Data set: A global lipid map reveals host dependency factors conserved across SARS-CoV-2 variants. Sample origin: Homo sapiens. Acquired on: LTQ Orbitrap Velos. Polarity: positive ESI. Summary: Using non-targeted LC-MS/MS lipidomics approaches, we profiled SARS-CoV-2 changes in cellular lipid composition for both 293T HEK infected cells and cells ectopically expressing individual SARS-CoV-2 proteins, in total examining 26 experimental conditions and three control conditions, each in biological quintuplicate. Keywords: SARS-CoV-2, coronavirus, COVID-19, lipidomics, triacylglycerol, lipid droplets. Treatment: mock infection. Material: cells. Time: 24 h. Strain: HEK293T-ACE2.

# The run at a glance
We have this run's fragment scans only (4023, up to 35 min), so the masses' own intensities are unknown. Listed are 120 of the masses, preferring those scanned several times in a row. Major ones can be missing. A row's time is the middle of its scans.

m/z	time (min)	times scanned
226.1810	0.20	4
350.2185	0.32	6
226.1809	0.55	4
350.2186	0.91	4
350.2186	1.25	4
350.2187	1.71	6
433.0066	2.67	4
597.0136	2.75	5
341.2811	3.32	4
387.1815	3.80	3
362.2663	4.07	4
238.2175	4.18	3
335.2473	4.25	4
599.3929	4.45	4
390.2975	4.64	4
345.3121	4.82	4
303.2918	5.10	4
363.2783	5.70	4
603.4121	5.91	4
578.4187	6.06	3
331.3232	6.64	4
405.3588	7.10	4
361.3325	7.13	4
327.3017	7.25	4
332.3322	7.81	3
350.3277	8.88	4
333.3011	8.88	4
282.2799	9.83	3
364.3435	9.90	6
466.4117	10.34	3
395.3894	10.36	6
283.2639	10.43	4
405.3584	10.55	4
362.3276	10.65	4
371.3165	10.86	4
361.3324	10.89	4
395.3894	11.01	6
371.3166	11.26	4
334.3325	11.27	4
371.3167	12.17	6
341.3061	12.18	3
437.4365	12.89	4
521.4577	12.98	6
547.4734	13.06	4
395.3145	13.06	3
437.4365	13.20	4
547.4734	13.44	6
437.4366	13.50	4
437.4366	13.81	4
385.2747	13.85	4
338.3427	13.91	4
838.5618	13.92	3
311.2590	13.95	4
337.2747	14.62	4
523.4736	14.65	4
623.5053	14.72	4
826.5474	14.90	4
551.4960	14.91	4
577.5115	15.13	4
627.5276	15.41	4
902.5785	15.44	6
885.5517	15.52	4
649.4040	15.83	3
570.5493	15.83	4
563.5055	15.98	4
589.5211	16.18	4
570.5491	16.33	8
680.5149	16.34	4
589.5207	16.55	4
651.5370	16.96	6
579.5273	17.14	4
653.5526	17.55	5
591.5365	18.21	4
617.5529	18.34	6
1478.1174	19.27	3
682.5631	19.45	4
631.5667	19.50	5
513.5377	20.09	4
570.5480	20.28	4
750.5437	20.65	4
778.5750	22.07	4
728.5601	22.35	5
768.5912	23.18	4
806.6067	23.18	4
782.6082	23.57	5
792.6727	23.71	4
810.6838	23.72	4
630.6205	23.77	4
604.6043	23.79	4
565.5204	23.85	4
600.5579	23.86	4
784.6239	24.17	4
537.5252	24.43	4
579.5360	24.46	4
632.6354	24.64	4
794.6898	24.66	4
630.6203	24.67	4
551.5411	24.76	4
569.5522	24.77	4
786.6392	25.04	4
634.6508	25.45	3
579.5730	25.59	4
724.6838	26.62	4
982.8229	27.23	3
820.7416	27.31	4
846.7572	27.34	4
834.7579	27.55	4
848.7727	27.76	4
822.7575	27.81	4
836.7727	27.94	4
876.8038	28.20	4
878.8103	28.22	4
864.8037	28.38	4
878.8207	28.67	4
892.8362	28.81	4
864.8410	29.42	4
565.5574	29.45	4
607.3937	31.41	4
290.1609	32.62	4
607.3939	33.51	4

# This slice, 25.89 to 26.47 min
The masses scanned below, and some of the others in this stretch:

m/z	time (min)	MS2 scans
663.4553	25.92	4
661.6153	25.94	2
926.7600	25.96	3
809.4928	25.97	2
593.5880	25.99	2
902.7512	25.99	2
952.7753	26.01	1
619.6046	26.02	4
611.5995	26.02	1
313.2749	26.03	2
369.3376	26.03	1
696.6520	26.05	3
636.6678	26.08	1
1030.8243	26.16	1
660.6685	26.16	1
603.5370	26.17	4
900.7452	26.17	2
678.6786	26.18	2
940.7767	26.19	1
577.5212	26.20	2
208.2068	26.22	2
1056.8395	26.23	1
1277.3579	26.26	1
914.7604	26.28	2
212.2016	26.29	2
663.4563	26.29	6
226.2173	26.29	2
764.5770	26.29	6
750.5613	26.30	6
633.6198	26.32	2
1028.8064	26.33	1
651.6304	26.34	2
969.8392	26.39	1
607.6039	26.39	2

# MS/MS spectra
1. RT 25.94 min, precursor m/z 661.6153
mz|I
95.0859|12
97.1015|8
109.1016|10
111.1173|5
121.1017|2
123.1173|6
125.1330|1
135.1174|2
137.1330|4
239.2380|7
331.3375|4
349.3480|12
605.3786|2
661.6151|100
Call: Tentative composition C43H81O4+.
Peaks:
- m/z 95.0859 C7H11+
- m/z 97.1015 C7H13+
- m/z 109.1016 C8H13+
- m/z 111.1173 C8H15+
- m/z 121.1017 C9H13+
- m/z 123.1173 C9H15+
- m/z 125.1330 C9H17+
- m/z 135.1174 C10H15+
- m/z 137.1330 C10H17+
- m/z 239.2380 C16H31O+
- m/z 331.3375 C24H43+
- m/z 349.3480 C24H45O+
- m/z 661.6151 C43H81O4+ precursor

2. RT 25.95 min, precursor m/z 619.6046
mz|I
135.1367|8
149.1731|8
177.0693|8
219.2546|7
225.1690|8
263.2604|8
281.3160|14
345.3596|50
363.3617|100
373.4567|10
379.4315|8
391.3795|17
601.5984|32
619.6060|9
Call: Tentative composition C41H79O3+.

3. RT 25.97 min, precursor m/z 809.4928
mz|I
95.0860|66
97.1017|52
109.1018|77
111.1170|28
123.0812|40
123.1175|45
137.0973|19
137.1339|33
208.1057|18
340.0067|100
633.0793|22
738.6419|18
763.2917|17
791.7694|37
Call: Fragments with one fitting formula: 137.1339 C10H17+, 137.0973 C9H13O+, 123.1175 C9H15+, 123.0812 C8H11O+, 111.1170 C8H15+, 109.1018 C8H13+, 97.1017 C7H13+, 95.0860 C7H11+. No formula scored well. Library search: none.

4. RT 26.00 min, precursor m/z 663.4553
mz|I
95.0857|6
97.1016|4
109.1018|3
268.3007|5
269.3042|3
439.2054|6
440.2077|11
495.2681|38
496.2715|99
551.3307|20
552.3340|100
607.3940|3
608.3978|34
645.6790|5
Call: [M+H]+ of C42H63O4P, probably Tris(2,4-di-tert-butylphenyl)phosphate, CC(C)(C)c1ccc(OP(=O)(Oc2ccc(C(C)(C)C)cc2C(C)(C)C)Oc2ccc(C(C)(C)C)cc2C(C)(C)C)c(C(C)(C)C)c1.

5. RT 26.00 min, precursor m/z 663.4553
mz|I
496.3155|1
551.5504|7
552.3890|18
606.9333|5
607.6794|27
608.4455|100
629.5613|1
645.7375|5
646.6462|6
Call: The ion is C42H64O4P+. A better scan would help confirm this. Much of the strong signal is not assigned to this ion.

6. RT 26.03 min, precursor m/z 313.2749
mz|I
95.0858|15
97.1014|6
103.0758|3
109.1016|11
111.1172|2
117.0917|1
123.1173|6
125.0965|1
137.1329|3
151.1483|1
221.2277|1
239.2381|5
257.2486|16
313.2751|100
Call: Probably MG 16:0, C19H38O4, as [M+H-H2O]+.
Peaks:
- m/z 95.0858 C7H11+
- m/z 97.1014 C7H13+
- m/z 103.0758 C5H11O2+
- m/z 109.1016 C8H13+
- m/z 111.1172 C8H15+
- m/z 117.0917 C6H13O2+
- m/z 123.1173 C9H15+
- m/z 125.0965 C8H13O+
- m/z 137.1329 C10H17+
- m/z 151.1483 C11H19+
- m/z 221.2277 C16H29+
- m/z 239.2381 C16H31O+
- m/z 257.2486 C16H33O2+
- m/z 313.2751 C19H37O3+ precursor

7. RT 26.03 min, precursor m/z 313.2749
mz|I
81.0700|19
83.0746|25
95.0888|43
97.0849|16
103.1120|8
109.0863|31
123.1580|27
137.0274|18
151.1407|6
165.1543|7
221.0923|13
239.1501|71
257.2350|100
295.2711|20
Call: Tentative composition C19H37O3+. Much of the strong signal is not assigned to this ion.

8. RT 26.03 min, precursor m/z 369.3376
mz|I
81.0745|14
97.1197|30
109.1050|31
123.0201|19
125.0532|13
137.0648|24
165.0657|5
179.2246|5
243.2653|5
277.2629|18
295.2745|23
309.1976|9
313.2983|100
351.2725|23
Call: Tentative composition C23H45O3+. A better scan would help confirm this. Much of the strong signal is not assigned to this ion.

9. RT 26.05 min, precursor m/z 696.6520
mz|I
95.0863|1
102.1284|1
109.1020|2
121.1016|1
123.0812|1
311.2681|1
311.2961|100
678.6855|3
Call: Likely formula C43H82O5 ([M+NH4]+, ion C43H86NO5+).
Candidates for C43H86NO5 [M]+, with the chance of each:
- 2-hydroxyethyl-methyl-bis(2-octadecanoyloxyethyl)azanium, CCCCCCCCCCCCCCCCCC(=O)OCC[N+](C)(CCO)CCOC(=O)CCCCCCCCCCCCCCCCC 16%
- something else 84%
Peaks:
- m/z 311.2961 C20H39O2+

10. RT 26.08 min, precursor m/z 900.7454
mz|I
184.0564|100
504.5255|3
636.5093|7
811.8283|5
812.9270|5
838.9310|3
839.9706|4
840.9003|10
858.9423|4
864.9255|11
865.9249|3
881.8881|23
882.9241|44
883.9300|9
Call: The ion is C52H103NO8P+. A better scan would help confirm this.

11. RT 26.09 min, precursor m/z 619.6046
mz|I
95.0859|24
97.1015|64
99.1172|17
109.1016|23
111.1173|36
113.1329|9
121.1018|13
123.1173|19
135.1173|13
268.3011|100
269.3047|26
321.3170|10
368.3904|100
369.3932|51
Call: Fragments with one fitting formula: 135.1173 C10H15+, 123.1173 C9H15+, 121.1018 C9H13+, 113.1329 C8H17+, 111.1173 C8H15+, 109.1016 C8H13+, 99.1172 C7H15+, 97.1015 C7H13+, 95.0859 C7H11+. No formula scored well. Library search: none.

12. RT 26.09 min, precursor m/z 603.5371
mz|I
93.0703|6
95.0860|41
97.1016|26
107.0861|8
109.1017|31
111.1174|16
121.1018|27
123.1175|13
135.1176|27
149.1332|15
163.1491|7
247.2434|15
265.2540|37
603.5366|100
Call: Likely formula C39H72O5 ([M+H-H2O]+, ion C39H71O4+).
Peaks:
- m/z 93.0703 C7H9+
- m/z 95.0860 C7H11+
- m/z 97.1016 C7H13+
- m/z 107.0861 C8H11+
- m/z 109.1017 C8H13+
- m/z 111.1174 C8H15+
- m/z 121.1018 C9H13+
- m/z 123.1175 C9H15+
- m/z 135.1176 C10H15+
- m/z 149.1332 C11H17+
- m/z 163.1491 C12H19+
- m/z 247.2434 C18H31+
- m/z 265.2540 C18H33O+
- m/z 603.5366 C39H71O4+ precursor

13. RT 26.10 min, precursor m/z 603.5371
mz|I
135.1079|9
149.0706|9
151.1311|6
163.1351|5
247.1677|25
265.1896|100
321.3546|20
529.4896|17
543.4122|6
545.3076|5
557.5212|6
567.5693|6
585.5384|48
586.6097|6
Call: Tentative composition C39H71O4+. Much of the strong signal is not assigned to this ion.

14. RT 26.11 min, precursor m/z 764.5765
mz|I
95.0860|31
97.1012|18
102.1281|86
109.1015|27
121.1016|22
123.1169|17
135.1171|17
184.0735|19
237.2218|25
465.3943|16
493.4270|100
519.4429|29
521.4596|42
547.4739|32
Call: Fragments with one fitting formula: 135.1171 C10H15+, 123.1169 C9H15+, 121.1016 C9H13+, 109.1015 C8H13+, 102.1281 C6H16N+, 97.1012 C7H13+, 95.0860 C7H11+. No formula scored well. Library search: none.

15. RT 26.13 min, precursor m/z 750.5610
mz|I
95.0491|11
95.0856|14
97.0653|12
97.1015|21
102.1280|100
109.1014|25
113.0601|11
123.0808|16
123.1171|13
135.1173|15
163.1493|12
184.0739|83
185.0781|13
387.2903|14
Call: Fragments with one fitting formula: 163.1493 C12H19+, 135.1173 C10H15+, 123.1171 C9H15+, 109.1014 C8H13+, 102.1280 C6H16N+, 97.1015 C7H13+, 95.0856 C7H11+. No formula scored well. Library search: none.

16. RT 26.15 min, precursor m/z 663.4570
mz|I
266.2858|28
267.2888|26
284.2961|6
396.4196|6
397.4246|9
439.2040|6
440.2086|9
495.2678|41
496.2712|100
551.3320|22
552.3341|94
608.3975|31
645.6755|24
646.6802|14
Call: Tentative composition C42H64O4P+.

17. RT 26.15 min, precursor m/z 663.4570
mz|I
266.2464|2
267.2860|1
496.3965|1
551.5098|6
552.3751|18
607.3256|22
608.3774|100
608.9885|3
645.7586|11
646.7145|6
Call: Tentative composition C42H64O4P+. A better scan would help confirm this. Much of the strong signal is not assigned to this ion.

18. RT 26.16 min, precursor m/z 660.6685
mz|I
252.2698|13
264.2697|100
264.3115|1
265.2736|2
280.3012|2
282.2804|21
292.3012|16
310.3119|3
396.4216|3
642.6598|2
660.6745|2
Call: Level 3: Cer 18:1;O2/26:0 | C44H87NO3 | [M+H-H2O]+.
Peaks:
- m/z 252.2698 C17H34N+
- m/z 264.2697 C18H34N+
- m/z 282.2804 C18H36NO+
- m/z 292.3012 C20H38N+
- m/z 660.6745 C44H86NO2+ precursor

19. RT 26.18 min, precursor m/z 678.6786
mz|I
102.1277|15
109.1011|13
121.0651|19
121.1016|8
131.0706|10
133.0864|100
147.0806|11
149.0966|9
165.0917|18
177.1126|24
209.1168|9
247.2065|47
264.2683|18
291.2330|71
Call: Tentative composition C44H88NO3+. A better scan would help confirm this.
Peaks:
- m/z 102.1277 C6H16N+
- m/z 109.1011 C8H13+
- m/z 121.0651 C8H9O+
- m/z 121.1016 C9H13+
- m/z 131.0706 C6H11O3+
- m/z 147.0806 C10H11O+
- m/z 149.0966 C10H13O+
- m/z 165.0917 C10H13O2+
- m/z 247.2065 C17H27O+
- m/z 264.2683 C18H34N+
- m/z 291.2330 C19H31O2+

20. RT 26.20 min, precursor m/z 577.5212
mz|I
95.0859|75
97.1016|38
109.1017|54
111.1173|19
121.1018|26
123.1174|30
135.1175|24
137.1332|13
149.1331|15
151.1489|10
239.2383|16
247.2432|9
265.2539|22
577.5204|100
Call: The ion is C37H69O4+. Class: Glycerolipids.
Peaks:
- m/z 95.0859 C7H11+
- m/z 97.1016 C7H13+
- m/z 109.1017 C8H13+
- m/z 111.1173 C8H15+
- m/z 121.1018 C9H13+
- m/z 123.1174 C9H15+
- m/z 135.1175 C10H15+
- m/z 137.1332 C10H17+
- m/z 149.1331 C11H17+
- m/z 151.1489 C11H19+
- m/z 239.2383 C16H31O+
- m/z 247.2432 C18H31+
- m/z 265.2539 C18H33O+
- m/z 577.5204 C37H69O4+ precursor

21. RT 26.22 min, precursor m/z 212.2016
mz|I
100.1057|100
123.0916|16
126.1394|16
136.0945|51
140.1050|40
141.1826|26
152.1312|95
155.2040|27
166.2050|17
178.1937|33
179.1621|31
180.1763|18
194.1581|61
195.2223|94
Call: Tentative composition C13H26NO+. Much of the strong signal is not assigned to this ion.

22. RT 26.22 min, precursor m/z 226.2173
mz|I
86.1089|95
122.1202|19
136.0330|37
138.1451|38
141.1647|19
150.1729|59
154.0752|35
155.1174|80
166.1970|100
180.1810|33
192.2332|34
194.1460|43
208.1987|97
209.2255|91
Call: Tentative composition C14H28NO+. Much of the strong signal is not assigned to this ion.

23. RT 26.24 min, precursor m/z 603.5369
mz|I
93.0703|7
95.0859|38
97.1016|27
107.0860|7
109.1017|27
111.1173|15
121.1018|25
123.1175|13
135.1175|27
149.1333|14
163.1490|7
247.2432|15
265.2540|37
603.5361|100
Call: Likely formula C39H72O5 ([M+H-H2O]+, ion C39H71O4+). Class: Glycerolipids.
Peaks:
- m/z 93.0703 C7H9+
- m/z 95.0859 C7H11+
- m/z 97.1016 C7H13+
- m/z 107.0860 C8H11+
- m/z 109.1017 C8H13+
- m/z 111.1173 C8H15+
- m/z 121.1018 C9H13+
- m/z 123.1175 C9H15+
- m/z 135.1175 C10H15+
- m/z 149.1333 C11H17+
- m/z 163.1490 C12H19+
- m/z 247.2432 C18H31+
- m/z 265.2540 C18H33O+
- m/z 603.5361 C39H71O4+ precursor

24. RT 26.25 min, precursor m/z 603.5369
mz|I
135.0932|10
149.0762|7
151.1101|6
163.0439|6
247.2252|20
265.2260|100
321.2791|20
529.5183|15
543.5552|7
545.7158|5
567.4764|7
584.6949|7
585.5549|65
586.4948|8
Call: Tentative composition C39H71O4+. Much of the strong signal is not assigned to this ion.

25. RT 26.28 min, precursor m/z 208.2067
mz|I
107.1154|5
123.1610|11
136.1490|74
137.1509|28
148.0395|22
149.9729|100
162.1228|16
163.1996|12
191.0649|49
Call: Tentative composition C14H26N+. Much of the strong signal is not assigned to this ion.

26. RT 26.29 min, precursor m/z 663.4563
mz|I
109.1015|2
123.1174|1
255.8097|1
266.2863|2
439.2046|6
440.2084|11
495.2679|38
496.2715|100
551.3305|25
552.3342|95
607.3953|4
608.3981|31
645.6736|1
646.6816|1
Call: [M+H]+ of C42H63O4P, probably Tris(2,4-di-tert-butylphenyl)phosphate, CC(C)(C)c1ccc(OP(=O)(Oc2ccc(C(C)(C)C)cc2C(C)(C)C)Oc2ccc(C(C)(C)C)cc2C(C)(C)C)c(C(C)(C)C)c1.

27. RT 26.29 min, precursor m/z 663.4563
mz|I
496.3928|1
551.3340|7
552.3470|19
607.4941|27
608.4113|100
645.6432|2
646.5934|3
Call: The ion is C42H64O4P+. A better scan would help confirm this.

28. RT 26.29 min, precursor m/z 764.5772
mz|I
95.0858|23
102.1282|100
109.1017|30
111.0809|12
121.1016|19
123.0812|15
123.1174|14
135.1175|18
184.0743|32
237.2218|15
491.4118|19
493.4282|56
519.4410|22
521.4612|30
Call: Fragments with one fitting formula: 135.1175 C10H15+, 123.1174 C9H15+, 123.0812 C8H11O+, 121.1016 C9H13+, 109.1017 C8H13+, 102.1282 C6H16N+, 95.0858 C7H11+. No formula scored well. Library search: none.

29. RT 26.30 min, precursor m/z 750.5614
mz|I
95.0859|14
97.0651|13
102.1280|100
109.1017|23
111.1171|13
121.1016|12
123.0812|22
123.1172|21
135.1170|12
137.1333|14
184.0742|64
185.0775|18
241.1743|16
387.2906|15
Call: Fragments with one fitting formula: 137.1333 C10H17+, 135.1170 C10H15+, 123.1172 C9H15+, 123.0812 C8H11O+, 121.1016 C9H13+, 111.1171 C8H15+, 109.1017 C8H13+, 102.1280 C6H16N+, 95.0859 C7H11+. No formula scored well. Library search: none.

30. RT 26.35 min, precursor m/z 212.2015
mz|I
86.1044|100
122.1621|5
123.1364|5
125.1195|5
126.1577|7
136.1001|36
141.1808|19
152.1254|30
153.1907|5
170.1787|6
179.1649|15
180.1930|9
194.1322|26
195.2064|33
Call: Tentative composition C13H26NO+. Much of the strong signal is not assigned to this ion.

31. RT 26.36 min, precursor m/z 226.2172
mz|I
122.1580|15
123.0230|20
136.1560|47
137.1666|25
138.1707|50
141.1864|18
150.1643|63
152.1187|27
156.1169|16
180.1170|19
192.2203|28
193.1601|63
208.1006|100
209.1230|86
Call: Tentative composition C14H28NO+. A better scan would help confirm this. Much of the strong signal is not assigned to this ion.

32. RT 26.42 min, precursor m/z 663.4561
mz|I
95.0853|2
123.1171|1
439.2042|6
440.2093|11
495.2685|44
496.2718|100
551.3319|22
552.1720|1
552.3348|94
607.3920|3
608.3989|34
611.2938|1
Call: [M+H]+ of C42H63O4P, probably Tris(2,4-di-tert-butylphenyl)phosphate, CC(C)(C)c1ccc(OP(=O)(Oc2ccc(C(C)(C)C)cc2C(C)(C)C)Oc2ccc(C(C)(C)C)cc2C(C)(C)C)c(C(C)(C)C)c1. Class: Organic phosphoric acids and derivatives.
Candidates for C42H63O4P [M+H]+, with the chance of each:
- Tris(2,4-di-tert-butylphenyl)phosphate, CC(C)(C)c1ccc(OP(=O)(Oc2ccc(C(C)(C)C)cc2C(C)(C)C)Oc2ccc(C(C)(C)C)cc2C(C)(C)C)c(C(C)(C)C)c1 82%
- something else 18%
Peaks:
- m/z 439.2042 C26H32O4P+
- m/z 495.2685 C30H40O4P+
- m/z 551.3319 C34H48O4P+
- m/z 552.3348 C34H49O4P+•
- m/z 608.3989 C38H57O4P+•

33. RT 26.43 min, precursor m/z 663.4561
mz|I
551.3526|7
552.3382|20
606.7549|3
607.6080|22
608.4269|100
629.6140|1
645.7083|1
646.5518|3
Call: The ion is C42H64O4P+. A better scan would help confirm this.

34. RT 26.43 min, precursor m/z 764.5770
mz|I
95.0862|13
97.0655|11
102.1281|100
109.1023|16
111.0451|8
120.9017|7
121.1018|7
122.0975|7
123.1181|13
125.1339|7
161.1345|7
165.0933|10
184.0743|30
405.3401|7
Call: Fragments with one fitting formula: 125.1339 C9H17+, 123.1181 C9H15+, 122.0975 C8H12N+, 121.1018 C9H13+, 111.0451 C6H7O2+, 109.1023 C8H13+, 102.1281 C6H16N+, 97.0655 C6H9O+, 95.0862 C7H11+. No formula scored well. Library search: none.

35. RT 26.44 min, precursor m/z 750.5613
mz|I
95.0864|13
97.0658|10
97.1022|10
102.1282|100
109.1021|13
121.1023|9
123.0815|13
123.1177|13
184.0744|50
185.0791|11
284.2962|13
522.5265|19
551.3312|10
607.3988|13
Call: Fragments with one fitting formula: 123.1177 C9H15+, 123.0815 C8H11O+, 121.1023 C9H13+, 109.1021 C8H13+, 102.1282 C6H16N+, 97.1022 C7H13+, 97.0658 C6H9O+, 95.0864 C7H11+. No formula scored well. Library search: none.

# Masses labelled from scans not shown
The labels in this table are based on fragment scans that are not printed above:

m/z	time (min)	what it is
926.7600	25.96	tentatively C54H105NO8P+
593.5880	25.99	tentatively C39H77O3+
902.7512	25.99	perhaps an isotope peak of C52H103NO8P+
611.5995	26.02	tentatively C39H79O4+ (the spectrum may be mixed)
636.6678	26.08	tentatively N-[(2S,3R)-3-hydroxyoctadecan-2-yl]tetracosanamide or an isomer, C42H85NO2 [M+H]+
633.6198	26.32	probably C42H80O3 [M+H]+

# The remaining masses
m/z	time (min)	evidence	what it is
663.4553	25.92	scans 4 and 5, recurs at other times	likely Tris(2,4-di-tert-butylphenyl)phosphate, C42H63O4P [M+H]+, usually a lab contaminant (perhaps background, or a peak's tail)
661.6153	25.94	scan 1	tentatively C43H81O4+
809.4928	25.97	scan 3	no label
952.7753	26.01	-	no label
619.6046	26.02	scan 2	tentatively C41H79O3+
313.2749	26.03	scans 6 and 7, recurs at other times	likely MG 16:0, C19H38O4 [M+H-H2O]+ (perhaps background, or a peak's tail)
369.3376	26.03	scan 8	tentatively C23H45O3+ (the spectrum may be mixed)
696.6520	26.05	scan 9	probably C43H82O5 [M+NH4]+
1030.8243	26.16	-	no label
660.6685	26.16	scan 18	Cer 18:1;O2/26:0, C44H87NO3 [M+H-H2O]+
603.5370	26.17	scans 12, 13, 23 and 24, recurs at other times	probably C39H72O5 [M+H-H2O]+ (perhaps background, or a peak's tail)
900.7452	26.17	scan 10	probably C52H103NO8P+
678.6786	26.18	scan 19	tentatively C44H88NO3+
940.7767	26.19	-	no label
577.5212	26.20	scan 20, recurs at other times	C37H69O4+ (perhaps background, or a peak's tail)
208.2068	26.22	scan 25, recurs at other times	tentatively C14H26N+ (the spectrum may be mixed) (perhaps background, or a peak's tail)
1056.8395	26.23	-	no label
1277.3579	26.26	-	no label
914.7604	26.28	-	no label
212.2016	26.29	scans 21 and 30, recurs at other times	tentatively C13H26NO+ (the spectrum may be mixed) (perhaps background, or a peak's tail)
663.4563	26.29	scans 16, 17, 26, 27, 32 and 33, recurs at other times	likely Tris(2,4-di-tert-butylphenyl)phosphate, C42H63O4P [M+H]+, usually a lab contaminant (perhaps background, or a peak's tail)
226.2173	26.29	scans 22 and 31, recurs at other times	tentatively C14H28NO+ (the spectrum may be mixed) (perhaps background, or a peak's tail)
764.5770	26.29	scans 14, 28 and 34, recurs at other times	no label (perhaps background, or a peak's tail)
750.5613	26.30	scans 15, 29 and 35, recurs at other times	no label (perhaps background, or a peak's tail)
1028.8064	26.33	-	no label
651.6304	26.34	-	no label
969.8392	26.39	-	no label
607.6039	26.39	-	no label